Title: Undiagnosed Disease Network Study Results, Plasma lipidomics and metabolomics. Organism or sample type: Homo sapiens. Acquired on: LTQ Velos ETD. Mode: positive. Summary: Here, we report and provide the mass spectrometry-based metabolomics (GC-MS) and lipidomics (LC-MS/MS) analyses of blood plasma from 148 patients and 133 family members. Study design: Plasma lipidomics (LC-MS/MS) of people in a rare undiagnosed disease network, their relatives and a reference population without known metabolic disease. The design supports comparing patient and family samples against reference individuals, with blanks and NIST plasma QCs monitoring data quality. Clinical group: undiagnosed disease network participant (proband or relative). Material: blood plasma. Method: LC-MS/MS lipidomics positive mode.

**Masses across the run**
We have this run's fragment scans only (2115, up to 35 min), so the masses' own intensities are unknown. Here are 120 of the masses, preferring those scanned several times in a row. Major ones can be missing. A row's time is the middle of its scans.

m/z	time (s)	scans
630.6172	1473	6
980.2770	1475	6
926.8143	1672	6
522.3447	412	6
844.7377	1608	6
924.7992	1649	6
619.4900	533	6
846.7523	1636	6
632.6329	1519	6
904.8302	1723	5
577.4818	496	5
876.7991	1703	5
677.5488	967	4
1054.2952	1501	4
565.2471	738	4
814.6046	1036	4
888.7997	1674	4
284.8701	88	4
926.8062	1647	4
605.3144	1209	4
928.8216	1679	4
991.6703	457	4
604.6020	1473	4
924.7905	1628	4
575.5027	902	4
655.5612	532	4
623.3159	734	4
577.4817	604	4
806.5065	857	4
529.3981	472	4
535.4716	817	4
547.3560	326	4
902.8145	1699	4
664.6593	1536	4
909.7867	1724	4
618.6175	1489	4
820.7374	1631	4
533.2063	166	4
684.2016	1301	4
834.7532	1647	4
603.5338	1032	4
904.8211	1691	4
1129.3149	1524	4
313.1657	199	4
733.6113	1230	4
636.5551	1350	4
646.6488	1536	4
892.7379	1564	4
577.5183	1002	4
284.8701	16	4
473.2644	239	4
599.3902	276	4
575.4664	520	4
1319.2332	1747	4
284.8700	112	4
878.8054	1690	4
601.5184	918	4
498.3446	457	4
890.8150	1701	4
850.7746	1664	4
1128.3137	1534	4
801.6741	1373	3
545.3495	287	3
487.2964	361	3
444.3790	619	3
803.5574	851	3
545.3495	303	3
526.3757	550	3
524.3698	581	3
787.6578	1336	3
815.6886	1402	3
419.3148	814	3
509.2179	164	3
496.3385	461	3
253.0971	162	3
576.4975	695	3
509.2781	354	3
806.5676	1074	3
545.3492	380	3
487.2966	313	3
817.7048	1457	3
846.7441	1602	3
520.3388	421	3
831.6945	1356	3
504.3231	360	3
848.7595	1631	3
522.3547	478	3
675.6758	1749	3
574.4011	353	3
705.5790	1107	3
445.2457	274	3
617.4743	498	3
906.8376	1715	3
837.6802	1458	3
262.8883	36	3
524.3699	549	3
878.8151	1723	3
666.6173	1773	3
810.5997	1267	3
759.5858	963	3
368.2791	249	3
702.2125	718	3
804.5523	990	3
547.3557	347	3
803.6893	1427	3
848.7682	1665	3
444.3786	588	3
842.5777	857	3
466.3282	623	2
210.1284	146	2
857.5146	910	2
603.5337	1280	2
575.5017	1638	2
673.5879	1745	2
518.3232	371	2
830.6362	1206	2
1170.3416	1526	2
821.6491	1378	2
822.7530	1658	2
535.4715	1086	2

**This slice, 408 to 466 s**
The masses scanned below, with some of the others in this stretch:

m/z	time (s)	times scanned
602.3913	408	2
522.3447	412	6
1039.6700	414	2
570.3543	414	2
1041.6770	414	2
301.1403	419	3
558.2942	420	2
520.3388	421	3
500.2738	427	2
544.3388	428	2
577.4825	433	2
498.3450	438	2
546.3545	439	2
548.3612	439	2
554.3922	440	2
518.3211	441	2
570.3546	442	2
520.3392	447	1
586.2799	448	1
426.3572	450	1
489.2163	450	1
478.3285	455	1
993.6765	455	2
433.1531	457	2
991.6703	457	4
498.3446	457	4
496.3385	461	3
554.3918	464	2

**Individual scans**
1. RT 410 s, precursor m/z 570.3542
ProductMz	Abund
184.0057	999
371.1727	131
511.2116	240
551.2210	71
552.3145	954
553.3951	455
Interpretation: Best ion formula, uncertain: C30H53NO7P+. This scan alone may not settle the call. Much of the strong signal is not assigned to this ion.

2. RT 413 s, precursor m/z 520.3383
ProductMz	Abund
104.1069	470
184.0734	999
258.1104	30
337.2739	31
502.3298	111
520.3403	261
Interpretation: LPC 18:2, C26H50NO7P, [M+H]+; lysophosphatidylcholine by its class-specific fragments.
Fragment ions: 520.3403: C26H51NO7P+ (precursor); 502.3298: C26H49NO6P+ (H2O lost); 184.0734: C5H15NO4P+; 104.1069: C5H14NO+

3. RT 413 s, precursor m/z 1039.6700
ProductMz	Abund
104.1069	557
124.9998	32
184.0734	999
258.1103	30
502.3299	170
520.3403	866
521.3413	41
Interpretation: Best ion formula, uncertain: C52H101N2O14P2+. Likely class: Glycerophospholipids.
Fragment ions: 502.3299: C26H49NO6P+; 184.0734: C5H15NO4P+; 104.1069: C5H14NO+

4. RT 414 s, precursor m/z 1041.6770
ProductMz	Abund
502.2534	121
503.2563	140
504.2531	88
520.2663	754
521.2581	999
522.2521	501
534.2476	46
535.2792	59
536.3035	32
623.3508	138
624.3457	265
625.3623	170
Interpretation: Best ion formula, uncertain: C52H101N2O14P2+. What was isolated is the M+2 isotope of that ion.

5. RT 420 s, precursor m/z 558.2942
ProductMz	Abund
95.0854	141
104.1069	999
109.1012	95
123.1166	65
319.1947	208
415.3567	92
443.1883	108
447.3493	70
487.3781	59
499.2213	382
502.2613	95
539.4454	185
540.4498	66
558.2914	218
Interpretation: Elutes with scan 2, and together they fit one molecule, C26H50NO7P, as [M+H]+ there and [M+K]+ here. Going by this scan only: Precursor loses C3H9N to 499.2213. By mass alone: 123.1166 C9H15+, 109.1012 C8H13+, 104.1069 C5H14NO+, 95.0854 C7H11+.

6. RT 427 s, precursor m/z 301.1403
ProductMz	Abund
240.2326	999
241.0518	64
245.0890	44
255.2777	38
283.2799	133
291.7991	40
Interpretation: The ion is C16H22NaO4+. This ion alone may not settle the call. Much of the strong signal is not assigned to this ion.

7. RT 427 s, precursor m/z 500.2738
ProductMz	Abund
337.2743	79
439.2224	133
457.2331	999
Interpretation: Tentatively the lipid LPE 18:2 (C23H44NO7P, [M+Na]+).
Fragment ions: 457.2331: C21H39NaO7P+ (C2H5N lost); 439.2224: C21H37NaO6P+ (C2H7NO lost); 337.2743: C21H37O3+

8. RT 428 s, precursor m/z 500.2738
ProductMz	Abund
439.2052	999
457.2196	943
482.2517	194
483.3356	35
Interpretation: The ion is C23H44NNaO7P+. This scan alone may not settle the call.

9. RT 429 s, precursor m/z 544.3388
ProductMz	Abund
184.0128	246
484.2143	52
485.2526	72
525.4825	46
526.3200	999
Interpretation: The ion is C28H51NO7P+. This scan alone may not settle the call. Much of the strong signal is not assigned to this ion.

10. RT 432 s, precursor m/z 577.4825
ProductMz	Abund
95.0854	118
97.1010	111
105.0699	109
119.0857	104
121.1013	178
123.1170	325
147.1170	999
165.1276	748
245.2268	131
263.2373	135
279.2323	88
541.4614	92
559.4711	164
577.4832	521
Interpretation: Best ion formula, uncertain: C36H65O5+. This scan alone may not settle the call.
Fragment ions: 577.4832: C36H65O5+ (precursor); 559.4711: C36H63O4+ (H2O lost); 541.4614: C36H61O3+ (2 H2O lost); 279.2323: C18H31O2+; 263.2373: C18H31O+; 245.2268: C18H29+; 165.1276: C11H17O+; 147.1170: C11H15+; 123.1170: C9H15+; 121.1013: C9H13+; 119.0857: C9H11+; 105.0699: C8H9+; 97.1010: C7H13+; 95.0854: C7H11+

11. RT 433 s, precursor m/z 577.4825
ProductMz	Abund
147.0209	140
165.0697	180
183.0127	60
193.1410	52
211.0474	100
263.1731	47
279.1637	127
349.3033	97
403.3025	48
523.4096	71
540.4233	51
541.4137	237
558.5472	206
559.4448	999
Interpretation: Best ion formula, uncertain: C36H65O5+. This scan alone may not settle the call. Much of the strong signal is not assigned to this ion.

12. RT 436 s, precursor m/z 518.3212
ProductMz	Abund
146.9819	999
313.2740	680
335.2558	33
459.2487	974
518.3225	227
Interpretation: Tentatively the lipid LPC 16:0 (C24H50NO7P, [M+Na]+).
Fragment ions: 518.3225: C24H50NNaO7P+ (precursor); 459.2487: C21H41NaO7P+ (C3H9N lost); 313.2740: C19H37O3+; 146.9819: C2H5NaO4P+

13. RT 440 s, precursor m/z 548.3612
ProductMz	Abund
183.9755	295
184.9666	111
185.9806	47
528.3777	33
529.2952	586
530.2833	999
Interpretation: Best ion formula, uncertain: C28H53NO7P+. What was isolated is the M+2 isotope of that ion.

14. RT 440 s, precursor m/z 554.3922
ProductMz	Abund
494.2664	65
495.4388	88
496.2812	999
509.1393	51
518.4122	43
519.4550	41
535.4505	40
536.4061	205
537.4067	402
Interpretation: Best ion formula, uncertain: C26H57N3O7P+. This scan alone may not settle the call. Much of the strong signal is not assigned to this ion.

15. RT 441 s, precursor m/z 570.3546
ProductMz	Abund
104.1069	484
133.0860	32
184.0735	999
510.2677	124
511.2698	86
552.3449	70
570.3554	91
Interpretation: [M+H]+ of LPC 22:5, C30H52NO7P.
Fragment ions: 570.3554: C30H53NO7P+ (precursor); 552.3449: C30H51NO6P+ (H2O lost); 184.0735: C5H15NO4P+; 104.1069: C5H14NO+

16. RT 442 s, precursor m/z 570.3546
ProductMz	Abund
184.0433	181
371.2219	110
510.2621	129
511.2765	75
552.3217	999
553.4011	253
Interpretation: Probably LPC 22:5, C30H52NO7P, as [M+H]+. This scan alone may not settle the call.
Fragment ions: 552.3217: C30H49O7P+•; 371.2219: C19H34NO4P+•

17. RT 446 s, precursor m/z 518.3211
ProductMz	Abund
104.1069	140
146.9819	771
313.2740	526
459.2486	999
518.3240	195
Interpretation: Tentatively the lipid LPC 16:0 (C24H50NO7P, [M+Na]+).
Fragment ions: 518.3240: C24H50NNaO7P+ (precursor); 459.2486: C21H41NaO7P+ (C3H9N lost); 313.2740: C19H37O3+; 146.9819: C2H5NaO4P+; 104.1069: C5H14NO+

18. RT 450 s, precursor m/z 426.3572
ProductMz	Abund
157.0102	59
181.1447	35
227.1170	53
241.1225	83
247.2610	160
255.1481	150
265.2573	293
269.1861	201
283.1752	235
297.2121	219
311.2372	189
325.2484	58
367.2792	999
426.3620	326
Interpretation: Best ion formula, uncertain: C25H48NO4+. Much of the strong signal is not assigned to this ion.

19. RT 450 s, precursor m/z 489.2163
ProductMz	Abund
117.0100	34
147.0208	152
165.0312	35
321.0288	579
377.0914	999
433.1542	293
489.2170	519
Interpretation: Precursor loses C4H8 to 433.1542. Formula candidates: C23H39O7P2+, score 0.15.

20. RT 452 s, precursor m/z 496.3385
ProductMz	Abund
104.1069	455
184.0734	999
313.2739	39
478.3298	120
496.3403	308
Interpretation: LPC 16:0, C24H50NO7P, [M+H]+; lysophosphatidylcholine by its class-specific fragments.
Fragment ions: 496.3403: C24H51NO7P+ (precursor); 478.3298: C24H49NO6P+ (H2O lost); 184.0734: C5H15NO4P+; 104.1069: C5H14NO+

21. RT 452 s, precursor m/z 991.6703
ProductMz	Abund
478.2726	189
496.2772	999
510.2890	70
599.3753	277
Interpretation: Comes out with scan 20, and together they fit one molecule, C24H50NO7P, as [M+H]+ there and [2M+H]+ here. The ion is then C48H101N2O14P2+.
Fragment ions: 510.2890: C27H46NO4P2+

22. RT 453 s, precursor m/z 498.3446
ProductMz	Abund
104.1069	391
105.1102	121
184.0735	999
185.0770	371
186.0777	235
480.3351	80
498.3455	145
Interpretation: Best ion formula, uncertain: C24H51NO7P+. What was isolated is the M+2 isotope of that ion.

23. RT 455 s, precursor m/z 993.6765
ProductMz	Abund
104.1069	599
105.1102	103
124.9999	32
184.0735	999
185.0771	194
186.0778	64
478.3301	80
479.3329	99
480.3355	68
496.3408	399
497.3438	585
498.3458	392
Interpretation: Best ion formula, uncertain: C48H101N2O14P2+. What was isolated is the M+2 isotope of that ion.

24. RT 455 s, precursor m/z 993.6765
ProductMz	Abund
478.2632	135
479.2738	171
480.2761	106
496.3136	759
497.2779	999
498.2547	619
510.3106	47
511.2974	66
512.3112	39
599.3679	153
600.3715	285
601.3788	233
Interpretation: Best ion formula, uncertain: C48H101N2O14P2+. What was isolated is the M+2 isotope of that ion.

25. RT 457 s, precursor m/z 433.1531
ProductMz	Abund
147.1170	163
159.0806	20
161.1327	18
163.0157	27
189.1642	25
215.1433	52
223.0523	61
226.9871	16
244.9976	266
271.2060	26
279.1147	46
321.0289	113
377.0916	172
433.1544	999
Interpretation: Precursor loses C4H8 to 377.0916. By mass alone: 161.1327 C12H17+, 147.1170 C11H15+.

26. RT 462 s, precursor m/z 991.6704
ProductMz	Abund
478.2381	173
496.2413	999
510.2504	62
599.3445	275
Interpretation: Comes out with scan 20, and the two masses fit one molecule, C24H50NO7P, as [M+H]+ there and [2M+H]+ here. So this ion is probably C48H101N2O14P2+.

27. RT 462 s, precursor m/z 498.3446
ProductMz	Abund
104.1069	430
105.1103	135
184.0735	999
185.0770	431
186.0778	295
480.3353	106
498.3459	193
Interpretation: Precursor loses H2O to 480.3353. By mass alone: 104.1069 C5H14NO+.

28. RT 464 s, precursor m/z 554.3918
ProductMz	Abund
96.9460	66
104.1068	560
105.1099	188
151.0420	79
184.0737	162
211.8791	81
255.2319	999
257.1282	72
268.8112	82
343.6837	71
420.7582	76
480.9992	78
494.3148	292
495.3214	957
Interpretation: Best ion formula, uncertain: C26H57N3O7P+. This scan alone may not settle the call.
Fragment ions: 495.3214: C23H48N2O7P+ (C3H9N lost); 257.1282: C15H17N2O2+; 255.2319: C16H31O2+; 184.0737: C5H15NO4P+; 104.1068: C5H14NO+

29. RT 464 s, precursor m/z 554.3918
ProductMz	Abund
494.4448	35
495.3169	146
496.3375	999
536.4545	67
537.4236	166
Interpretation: Best ion formula, uncertain: C26H57N3O7P+. This scan alone may not settle the call.

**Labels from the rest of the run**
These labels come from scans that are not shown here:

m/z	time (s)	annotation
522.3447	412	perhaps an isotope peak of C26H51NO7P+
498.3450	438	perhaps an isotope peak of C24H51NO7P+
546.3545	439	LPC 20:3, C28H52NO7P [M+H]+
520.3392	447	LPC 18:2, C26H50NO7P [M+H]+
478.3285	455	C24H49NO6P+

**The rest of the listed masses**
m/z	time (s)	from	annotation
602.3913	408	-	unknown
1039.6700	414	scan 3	tentatively C52H101N2O14P2+
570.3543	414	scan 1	tentatively C30H53NO7P+ (the spectrum may be mixed)
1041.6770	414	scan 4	perhaps an isotope peak of C52H101N2O14P2+
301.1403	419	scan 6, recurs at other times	probably C16H22NaO4+ (the spectrum may be mixed) (perhaps background, or a peak's tail)
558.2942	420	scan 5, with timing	probably [M+K]+ of the molecule that gives 520.3388 (LPC 18:2)
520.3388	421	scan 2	LPC 18:2, C26H50NO7P [M+H]+
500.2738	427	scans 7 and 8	tentatively LPE 18:2, C23H44NO7P [M+Na]+
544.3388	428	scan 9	probably C28H51NO7P+ (the spectrum may be mixed)
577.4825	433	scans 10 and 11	tentatively C36H65O5+
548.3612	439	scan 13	perhaps an isotope peak of C28H53NO7P+
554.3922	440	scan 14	tentatively C26H57N3O7P+ (the spectrum may be mixed)
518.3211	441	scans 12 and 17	tentatively LPC 16:0, C24H50NO7P [M+Na]+
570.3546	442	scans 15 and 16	LPC 22:5, C30H52NO7P [M+H]+
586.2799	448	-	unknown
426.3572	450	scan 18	tentatively C25H48NO4+ (the spectrum may be mixed)
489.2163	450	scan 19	unknown
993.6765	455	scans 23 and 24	perhaps an isotope peak of C48H101N2O14P2+
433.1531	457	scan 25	unknown
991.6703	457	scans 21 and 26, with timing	probably [2M+H]+ of the molecule that gives 496.3385 (LPC 16:0)
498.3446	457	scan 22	perhaps an isotope peak of C24H51NO7P+
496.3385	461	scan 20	LPC 16:0, C24H50NO7P [M+H]+
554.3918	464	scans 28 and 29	tentatively C26H57N3O7P+

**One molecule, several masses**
- At 421 s, 2 masses probably come from one molecule, LPC 18:2 (C26H50NO7P): 520.3388 [M+H]+ and 558.2942 [M+K]+.
- At 461 s, 2 masses probably come from one molecule, LPC 16:0 (C24H50NO7P): 496.3385 [M+H]+ and 991.6703 [2M+H]+.